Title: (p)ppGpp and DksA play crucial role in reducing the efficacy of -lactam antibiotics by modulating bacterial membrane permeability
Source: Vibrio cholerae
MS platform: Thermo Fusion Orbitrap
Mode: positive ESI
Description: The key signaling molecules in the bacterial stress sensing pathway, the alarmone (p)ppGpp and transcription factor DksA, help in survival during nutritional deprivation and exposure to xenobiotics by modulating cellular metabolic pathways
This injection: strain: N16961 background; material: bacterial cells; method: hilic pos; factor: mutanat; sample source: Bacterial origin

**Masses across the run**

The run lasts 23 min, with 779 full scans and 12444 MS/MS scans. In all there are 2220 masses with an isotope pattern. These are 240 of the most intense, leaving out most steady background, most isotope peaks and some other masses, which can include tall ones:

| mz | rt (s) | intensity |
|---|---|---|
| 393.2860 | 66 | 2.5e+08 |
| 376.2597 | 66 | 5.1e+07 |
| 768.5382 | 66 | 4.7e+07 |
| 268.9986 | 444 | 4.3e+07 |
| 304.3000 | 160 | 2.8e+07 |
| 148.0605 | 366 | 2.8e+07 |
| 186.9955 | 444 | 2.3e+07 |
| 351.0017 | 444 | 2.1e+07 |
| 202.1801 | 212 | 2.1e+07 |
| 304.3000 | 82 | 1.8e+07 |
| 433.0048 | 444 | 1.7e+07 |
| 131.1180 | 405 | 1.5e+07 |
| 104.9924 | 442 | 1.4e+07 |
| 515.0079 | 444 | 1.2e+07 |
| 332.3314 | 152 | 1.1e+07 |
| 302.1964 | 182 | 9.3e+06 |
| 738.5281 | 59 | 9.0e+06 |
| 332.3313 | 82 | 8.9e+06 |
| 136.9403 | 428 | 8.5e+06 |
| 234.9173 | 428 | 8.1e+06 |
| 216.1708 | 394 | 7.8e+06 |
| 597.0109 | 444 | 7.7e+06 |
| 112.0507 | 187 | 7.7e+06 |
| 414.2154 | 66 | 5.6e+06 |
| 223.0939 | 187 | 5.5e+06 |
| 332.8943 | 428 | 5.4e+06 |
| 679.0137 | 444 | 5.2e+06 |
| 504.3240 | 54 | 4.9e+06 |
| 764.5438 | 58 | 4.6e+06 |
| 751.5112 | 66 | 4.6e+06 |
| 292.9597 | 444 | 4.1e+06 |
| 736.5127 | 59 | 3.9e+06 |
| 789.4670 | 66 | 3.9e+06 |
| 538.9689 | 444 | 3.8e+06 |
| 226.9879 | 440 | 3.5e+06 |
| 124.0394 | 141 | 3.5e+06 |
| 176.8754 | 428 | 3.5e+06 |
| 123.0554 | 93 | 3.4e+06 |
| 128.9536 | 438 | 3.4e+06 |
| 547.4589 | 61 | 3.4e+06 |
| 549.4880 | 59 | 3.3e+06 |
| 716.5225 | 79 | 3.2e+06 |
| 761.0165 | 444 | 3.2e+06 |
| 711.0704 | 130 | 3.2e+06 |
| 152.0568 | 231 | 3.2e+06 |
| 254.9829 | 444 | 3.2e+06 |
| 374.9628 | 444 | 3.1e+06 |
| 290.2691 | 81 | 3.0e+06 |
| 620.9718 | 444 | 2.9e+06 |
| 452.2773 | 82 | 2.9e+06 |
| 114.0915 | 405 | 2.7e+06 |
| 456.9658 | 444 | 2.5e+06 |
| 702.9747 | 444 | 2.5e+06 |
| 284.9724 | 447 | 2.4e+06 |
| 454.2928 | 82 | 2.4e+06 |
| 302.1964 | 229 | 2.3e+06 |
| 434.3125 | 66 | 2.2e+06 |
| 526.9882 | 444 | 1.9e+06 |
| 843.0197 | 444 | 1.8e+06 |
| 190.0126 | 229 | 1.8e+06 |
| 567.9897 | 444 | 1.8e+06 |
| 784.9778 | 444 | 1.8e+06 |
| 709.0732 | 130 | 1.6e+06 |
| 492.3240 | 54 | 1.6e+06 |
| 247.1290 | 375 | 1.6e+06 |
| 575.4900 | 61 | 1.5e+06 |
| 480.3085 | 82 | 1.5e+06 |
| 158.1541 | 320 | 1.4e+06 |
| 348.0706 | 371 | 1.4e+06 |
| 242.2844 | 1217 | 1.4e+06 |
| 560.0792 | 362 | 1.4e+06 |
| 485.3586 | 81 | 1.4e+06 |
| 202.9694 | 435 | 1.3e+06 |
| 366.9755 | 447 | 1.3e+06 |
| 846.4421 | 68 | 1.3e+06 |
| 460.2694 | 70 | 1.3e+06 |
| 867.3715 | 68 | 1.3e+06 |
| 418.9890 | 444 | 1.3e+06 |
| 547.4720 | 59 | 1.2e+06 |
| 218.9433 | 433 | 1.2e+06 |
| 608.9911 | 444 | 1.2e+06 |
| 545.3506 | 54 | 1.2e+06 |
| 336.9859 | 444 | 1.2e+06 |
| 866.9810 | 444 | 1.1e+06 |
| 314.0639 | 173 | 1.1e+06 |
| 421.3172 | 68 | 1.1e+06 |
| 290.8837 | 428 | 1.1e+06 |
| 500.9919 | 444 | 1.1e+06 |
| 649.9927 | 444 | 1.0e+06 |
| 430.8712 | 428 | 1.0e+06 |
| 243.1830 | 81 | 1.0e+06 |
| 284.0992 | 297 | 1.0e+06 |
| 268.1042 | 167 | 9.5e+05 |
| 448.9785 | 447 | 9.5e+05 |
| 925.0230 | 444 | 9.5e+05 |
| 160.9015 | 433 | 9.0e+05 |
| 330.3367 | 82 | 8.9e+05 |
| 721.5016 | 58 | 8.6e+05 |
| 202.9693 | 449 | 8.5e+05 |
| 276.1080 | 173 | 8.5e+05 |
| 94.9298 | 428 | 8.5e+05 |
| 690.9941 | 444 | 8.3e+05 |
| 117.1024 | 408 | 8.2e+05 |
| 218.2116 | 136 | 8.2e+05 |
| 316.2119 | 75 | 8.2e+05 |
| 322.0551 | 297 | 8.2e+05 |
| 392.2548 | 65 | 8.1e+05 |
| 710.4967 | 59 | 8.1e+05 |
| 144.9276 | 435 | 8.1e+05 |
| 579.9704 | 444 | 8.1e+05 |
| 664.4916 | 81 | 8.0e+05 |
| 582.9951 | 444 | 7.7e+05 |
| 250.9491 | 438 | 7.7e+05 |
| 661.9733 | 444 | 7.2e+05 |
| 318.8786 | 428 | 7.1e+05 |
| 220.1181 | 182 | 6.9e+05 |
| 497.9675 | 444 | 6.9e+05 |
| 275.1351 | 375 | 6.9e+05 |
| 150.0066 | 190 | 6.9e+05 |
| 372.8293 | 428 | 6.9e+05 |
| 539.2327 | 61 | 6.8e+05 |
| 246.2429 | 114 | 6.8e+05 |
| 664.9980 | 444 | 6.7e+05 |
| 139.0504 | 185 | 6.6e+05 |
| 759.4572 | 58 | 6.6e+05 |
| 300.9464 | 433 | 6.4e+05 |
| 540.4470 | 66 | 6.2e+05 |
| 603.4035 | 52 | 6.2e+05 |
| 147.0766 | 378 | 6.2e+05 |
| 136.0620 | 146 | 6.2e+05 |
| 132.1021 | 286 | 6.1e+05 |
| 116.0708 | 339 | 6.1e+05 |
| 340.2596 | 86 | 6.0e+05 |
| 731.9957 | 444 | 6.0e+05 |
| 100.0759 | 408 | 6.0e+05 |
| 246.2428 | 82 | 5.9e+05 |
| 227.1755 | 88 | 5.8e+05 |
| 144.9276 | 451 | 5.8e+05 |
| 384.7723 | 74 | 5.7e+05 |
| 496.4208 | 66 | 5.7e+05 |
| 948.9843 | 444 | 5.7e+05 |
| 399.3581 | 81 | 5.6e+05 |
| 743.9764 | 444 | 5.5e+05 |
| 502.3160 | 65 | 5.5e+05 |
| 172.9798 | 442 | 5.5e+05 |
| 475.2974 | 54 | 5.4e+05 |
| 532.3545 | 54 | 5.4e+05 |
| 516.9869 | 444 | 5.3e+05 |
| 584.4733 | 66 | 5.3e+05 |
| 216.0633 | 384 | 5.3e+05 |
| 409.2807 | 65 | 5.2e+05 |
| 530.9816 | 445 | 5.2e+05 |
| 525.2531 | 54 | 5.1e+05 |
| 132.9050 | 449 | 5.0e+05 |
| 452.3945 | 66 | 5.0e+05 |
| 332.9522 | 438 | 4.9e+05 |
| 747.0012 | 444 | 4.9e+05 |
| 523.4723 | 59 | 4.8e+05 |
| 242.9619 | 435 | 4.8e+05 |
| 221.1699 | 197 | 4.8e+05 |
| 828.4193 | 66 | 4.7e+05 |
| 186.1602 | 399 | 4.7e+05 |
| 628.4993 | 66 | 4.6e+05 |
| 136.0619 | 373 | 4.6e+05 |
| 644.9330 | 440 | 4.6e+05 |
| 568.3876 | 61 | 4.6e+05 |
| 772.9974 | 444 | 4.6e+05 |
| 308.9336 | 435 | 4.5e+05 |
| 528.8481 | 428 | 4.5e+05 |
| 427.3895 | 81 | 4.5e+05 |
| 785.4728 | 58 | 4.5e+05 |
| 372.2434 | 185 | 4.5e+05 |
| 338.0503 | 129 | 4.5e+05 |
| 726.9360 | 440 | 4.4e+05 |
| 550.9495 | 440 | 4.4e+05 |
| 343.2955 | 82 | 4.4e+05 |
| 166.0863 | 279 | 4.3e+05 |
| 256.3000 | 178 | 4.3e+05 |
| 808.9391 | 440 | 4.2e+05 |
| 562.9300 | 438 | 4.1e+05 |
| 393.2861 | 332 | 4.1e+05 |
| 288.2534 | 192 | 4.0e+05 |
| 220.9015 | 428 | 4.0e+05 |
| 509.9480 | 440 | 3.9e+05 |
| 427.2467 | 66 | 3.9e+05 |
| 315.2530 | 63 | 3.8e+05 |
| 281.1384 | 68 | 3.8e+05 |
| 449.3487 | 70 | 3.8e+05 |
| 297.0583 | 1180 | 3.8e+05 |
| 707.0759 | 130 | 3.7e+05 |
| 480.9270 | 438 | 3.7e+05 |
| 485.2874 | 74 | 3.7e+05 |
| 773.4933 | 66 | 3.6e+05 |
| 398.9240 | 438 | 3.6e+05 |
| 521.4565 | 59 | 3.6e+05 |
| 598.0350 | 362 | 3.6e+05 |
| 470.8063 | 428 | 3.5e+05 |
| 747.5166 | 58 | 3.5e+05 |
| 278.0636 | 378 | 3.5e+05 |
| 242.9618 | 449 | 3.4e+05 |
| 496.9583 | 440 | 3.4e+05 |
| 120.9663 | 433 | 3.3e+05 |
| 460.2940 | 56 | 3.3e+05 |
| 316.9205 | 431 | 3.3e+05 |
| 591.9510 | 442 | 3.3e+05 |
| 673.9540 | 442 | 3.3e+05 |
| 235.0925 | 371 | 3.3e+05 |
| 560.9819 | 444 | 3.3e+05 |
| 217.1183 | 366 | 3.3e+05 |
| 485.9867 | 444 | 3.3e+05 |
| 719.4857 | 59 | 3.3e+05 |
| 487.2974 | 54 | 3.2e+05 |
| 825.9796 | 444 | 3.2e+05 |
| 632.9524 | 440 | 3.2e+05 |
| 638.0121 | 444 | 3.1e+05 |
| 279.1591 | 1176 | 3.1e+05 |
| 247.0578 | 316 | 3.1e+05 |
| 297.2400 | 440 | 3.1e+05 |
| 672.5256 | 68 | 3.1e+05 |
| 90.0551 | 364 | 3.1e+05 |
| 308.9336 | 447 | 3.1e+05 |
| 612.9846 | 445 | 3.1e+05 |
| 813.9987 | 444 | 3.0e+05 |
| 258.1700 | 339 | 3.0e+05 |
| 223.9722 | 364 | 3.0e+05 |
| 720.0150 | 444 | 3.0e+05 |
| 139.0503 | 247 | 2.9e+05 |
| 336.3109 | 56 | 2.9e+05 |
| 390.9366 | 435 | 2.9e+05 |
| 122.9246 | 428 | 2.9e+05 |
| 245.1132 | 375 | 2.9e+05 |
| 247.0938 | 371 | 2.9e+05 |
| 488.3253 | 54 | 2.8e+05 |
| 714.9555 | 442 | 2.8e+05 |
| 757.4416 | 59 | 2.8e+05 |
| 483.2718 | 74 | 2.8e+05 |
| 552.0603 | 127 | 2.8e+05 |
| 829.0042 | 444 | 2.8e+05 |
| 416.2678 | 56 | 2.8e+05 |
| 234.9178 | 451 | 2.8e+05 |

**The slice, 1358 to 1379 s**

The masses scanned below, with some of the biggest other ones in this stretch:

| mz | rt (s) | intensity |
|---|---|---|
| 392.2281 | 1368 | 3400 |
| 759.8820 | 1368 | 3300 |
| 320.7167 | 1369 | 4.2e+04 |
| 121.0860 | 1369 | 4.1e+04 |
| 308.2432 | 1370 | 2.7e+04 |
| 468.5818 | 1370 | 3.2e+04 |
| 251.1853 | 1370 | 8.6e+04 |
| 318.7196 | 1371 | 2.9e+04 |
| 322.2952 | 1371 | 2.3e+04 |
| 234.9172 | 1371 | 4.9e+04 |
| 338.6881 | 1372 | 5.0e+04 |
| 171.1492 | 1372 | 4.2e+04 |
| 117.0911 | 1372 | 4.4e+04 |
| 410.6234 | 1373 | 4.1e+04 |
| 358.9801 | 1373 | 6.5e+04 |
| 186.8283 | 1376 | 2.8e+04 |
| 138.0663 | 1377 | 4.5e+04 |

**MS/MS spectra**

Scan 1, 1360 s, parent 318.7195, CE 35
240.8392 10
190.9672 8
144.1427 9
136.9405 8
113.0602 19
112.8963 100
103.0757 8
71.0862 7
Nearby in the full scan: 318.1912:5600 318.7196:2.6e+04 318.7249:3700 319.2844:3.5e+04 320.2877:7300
Likely inorganic or metal-containing ion. The spectrum may be mixed.

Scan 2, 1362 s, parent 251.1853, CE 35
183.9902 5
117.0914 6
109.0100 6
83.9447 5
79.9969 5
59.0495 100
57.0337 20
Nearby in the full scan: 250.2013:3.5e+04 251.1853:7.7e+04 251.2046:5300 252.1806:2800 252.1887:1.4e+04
[M+H]+ of C12H26O5; a weak lead is Tetrapropylene glycol, CC(O)COC(C)COC(C)COC(C)CO or something close to it.
Chance of each structure for C12H26O5 [M+H]+:
  Tetrapropylene glycol, CC(O)COC(C)COC(C)COC(C)CO: 32%
  CC(O)COCC(C)OC(C)COCC(C)O: 7%
  1-[2-[2-(2-hydroxypropoxy)propoxy]propoxy]propan-2-ol, CC(O)COCC(C)OCC(C)OCC(C)O: 6%
  3-[3-[3-(3-hydroxypropoxy)propoxy]propoxy]propan-1-ol, OCCCOCCCOCCCOCCCO: 4%
  not listed: 51%
Peak assignments:
  57.0337 = C3H5O+
  59.0495 = C3H7O+
  117.0914 = C6H13O2+

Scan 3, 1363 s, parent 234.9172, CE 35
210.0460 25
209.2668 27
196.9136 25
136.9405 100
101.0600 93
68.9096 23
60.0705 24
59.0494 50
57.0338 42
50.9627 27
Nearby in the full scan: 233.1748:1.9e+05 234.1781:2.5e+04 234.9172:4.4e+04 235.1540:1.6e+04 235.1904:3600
Precursor loses H3PO4 to 136.9405. The spectrum may be mixed.

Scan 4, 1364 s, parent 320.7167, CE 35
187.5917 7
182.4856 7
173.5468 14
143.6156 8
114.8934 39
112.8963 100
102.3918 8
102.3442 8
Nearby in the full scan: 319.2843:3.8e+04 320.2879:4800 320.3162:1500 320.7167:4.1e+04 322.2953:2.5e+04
Likely inorganic or metal-containing ion. This scan alone may not settle the call.

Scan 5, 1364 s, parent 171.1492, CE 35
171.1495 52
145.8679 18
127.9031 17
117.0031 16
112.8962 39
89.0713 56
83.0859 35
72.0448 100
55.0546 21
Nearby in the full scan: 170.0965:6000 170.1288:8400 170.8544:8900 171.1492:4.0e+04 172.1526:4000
Tentatively 3-Cyclohexyl-1,1-dimethylurea, CN(C)C(=O)NC1CCCCC1 (C9H18N2O, [M+H]+).
Chance of each structure for C9H18N2O [M+H]+:
  3-Cyclohexyl-1,1-dimethylurea, CN(C)C(=O)NC1CCCCC1: 59%
  N,N,4,4,6-pentamethyl-5,6-dihydro-1,3-oxazin-2-amine, CC1CC(C)(C)N=C(N(C)C)O1: 5%
  not listed: 36%
Peak assignments:
  55.0546 = C4H7+
  72.0448 = C3H6NO+ loss of C6H13N
  83.0859 = C6H11+ loss of C3H8N2O
  89.0713 = C3H9N2O+ loss of C6H10
  171.1495 = precursor

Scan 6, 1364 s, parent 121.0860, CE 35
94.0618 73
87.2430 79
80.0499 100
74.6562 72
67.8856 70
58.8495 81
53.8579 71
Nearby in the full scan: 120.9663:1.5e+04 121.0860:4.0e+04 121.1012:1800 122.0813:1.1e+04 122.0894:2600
Ion formula probably C5H13O3+. Some main peaks are unassigned, so the spectrum may be mixed.

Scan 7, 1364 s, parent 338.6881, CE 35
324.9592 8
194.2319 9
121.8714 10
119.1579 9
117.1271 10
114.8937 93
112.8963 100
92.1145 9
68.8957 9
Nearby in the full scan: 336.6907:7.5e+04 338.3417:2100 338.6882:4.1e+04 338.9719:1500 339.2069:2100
Likely inorganic or metal-containing ion.

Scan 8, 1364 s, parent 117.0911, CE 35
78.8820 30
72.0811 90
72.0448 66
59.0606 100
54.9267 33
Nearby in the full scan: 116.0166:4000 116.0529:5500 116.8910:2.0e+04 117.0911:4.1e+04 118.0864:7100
The ion is C6H13O2+. Possibly formed in the source. Some main peaks are unassigned, so the spectrum may be mixed.

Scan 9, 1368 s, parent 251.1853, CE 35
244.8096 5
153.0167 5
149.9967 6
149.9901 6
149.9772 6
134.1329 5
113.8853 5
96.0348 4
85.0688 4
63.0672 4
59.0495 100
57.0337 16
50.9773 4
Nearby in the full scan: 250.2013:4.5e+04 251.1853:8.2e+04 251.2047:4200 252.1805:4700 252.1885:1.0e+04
Likely Tetrapropylene glycol, CC(O)COC(C)COC(C)COC(C)CO (C12H26O5, [M+H]+). Class: Organooxygen compounds.
Chance of each structure for C12H26O5 [M+H]+:
  Tetrapropylene glycol, CC(O)COC(C)COC(C)COC(C)CO: 70%
  not listed: 30%
Peak assignments:
  57.0337 = C3H5O+
  59.0495 = C3H7O+

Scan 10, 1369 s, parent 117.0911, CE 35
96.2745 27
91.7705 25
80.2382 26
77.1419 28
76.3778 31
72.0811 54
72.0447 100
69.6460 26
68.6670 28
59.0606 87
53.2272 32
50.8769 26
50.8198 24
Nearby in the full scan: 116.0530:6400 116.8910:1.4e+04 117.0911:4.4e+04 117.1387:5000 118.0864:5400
Ion C6H13O2+, likely [M+H]+ of C6H12O2; structure open. Some main peaks are unassigned, so the spectrum may be mixed.

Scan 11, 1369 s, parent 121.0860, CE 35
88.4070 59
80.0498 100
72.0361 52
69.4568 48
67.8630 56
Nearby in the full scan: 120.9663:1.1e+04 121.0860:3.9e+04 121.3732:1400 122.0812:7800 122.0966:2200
Ion formula probably C5H13O3+. This scan alone may not settle the call. Some main peaks are unassigned, so the spectrum may be mixed.

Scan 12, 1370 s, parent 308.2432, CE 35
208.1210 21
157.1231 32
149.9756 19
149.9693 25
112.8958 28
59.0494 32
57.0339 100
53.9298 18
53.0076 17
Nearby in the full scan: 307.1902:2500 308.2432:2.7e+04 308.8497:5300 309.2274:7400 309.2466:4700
Ion formula probably C15H34NO5+. This scan alone may not settle the call.
Peak assignments:
  57.0339 = C3H5O+
  59.0494 = C3H7O+
  157.1231 = C9H17O2+

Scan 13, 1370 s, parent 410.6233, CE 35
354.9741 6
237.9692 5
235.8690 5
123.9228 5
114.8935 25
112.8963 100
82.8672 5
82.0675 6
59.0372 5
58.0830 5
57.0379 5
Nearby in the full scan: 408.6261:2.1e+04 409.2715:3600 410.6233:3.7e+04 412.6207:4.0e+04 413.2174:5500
Likely inorganic or metal-containing ion.

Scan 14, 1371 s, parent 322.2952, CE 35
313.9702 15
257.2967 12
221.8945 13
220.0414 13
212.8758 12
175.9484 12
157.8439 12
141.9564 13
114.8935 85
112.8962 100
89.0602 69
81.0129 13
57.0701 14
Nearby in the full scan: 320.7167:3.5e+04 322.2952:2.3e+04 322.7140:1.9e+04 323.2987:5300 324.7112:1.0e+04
Unassigned.

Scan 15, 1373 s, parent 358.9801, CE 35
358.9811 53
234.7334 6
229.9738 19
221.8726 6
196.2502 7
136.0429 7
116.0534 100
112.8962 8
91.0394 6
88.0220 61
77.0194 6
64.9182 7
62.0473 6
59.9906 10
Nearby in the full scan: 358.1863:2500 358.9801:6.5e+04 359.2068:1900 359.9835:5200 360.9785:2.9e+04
Reads as aluminium adduct ion (AlC15H8O7S+).

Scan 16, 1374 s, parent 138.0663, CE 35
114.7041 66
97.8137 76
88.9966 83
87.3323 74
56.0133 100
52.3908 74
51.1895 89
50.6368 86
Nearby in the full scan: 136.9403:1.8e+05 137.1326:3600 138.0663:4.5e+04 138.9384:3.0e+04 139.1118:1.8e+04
The ion is C6H8N3O+. This scan alone may not settle the call. Some main peaks are unassigned, so the spectrum may be mixed.

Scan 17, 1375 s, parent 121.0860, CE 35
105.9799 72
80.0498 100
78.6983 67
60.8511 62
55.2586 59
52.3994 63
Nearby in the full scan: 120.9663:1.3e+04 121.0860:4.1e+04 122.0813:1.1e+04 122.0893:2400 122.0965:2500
Ion formula probably C5H13O3+. This scan alone may not settle the call. Some main peaks are unassigned, so the spectrum may be mixed.

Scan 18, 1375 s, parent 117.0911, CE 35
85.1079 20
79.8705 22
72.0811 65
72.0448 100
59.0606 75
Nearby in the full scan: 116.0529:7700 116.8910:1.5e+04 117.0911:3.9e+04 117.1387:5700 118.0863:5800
The ion is C6H13O2+. Possibly formed in the source. Some main peaks are unassigned, so the spectrum may be mixed.

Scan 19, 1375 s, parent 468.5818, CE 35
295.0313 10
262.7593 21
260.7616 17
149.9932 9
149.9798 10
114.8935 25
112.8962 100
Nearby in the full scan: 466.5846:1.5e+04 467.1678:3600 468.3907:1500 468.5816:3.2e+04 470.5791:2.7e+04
Likely inorganic or metal-containing ion.

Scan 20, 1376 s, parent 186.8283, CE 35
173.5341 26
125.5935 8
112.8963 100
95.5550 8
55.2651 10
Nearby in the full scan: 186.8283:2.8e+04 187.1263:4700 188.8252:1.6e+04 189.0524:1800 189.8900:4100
Likely inorganic or metal-containing ion. This scan alone may not settle the call.

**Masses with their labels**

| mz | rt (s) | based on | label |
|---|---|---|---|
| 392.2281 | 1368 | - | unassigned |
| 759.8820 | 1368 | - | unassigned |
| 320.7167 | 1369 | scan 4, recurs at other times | probably an inorganic or metal-containing ion (perhaps background, or a peak's tail) |
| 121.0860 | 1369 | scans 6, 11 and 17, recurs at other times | tentatively C5H13O3+ (the spectrum may be mixed) (perhaps background, or a peak's tail) |
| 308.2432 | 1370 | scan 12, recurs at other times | tentatively C15H34NO5+ (perhaps background, or a peak's tail) |
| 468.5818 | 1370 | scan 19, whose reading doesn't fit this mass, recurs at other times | unassigned (perhaps background, or a peak's tail) |
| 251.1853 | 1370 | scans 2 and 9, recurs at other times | likely Tetrapropylene glycol, C12H26O5 [M+H]+, usually a lab contaminant (perhaps background, or a peak's tail) |
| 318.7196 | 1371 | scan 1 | probably an inorganic or metal-containing ion |
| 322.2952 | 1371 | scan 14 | unassigned |
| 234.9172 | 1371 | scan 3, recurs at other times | unassigned (perhaps background, or a peak's tail) |
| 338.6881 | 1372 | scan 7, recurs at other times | probably an inorganic or metal-containing ion (perhaps background, or a peak's tail) |
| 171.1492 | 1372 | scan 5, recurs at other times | tentatively 3-Cyclohexyl-1,1-dimethylurea, C9H18N2O [M+H]+ (perhaps background, or a peak's tail) |
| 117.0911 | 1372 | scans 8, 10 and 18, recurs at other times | probably C6H12O2 [M+H]+ (the spectrum may be mixed) (perhaps background, or a peak's tail) |
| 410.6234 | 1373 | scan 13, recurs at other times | probably an inorganic or metal-containing ion (perhaps background, or a peak's tail) |
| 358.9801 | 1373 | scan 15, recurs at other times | probably an aluminium adduct ion (perhaps background, or a peak's tail) |
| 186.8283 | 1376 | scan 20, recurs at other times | probably an inorganic or metal-containing ion (perhaps background, or a peak's tail) |
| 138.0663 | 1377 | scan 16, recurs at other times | probably C6H8N3O+ (the spectrum may be mixed) (perhaps background, or a peak's tail) |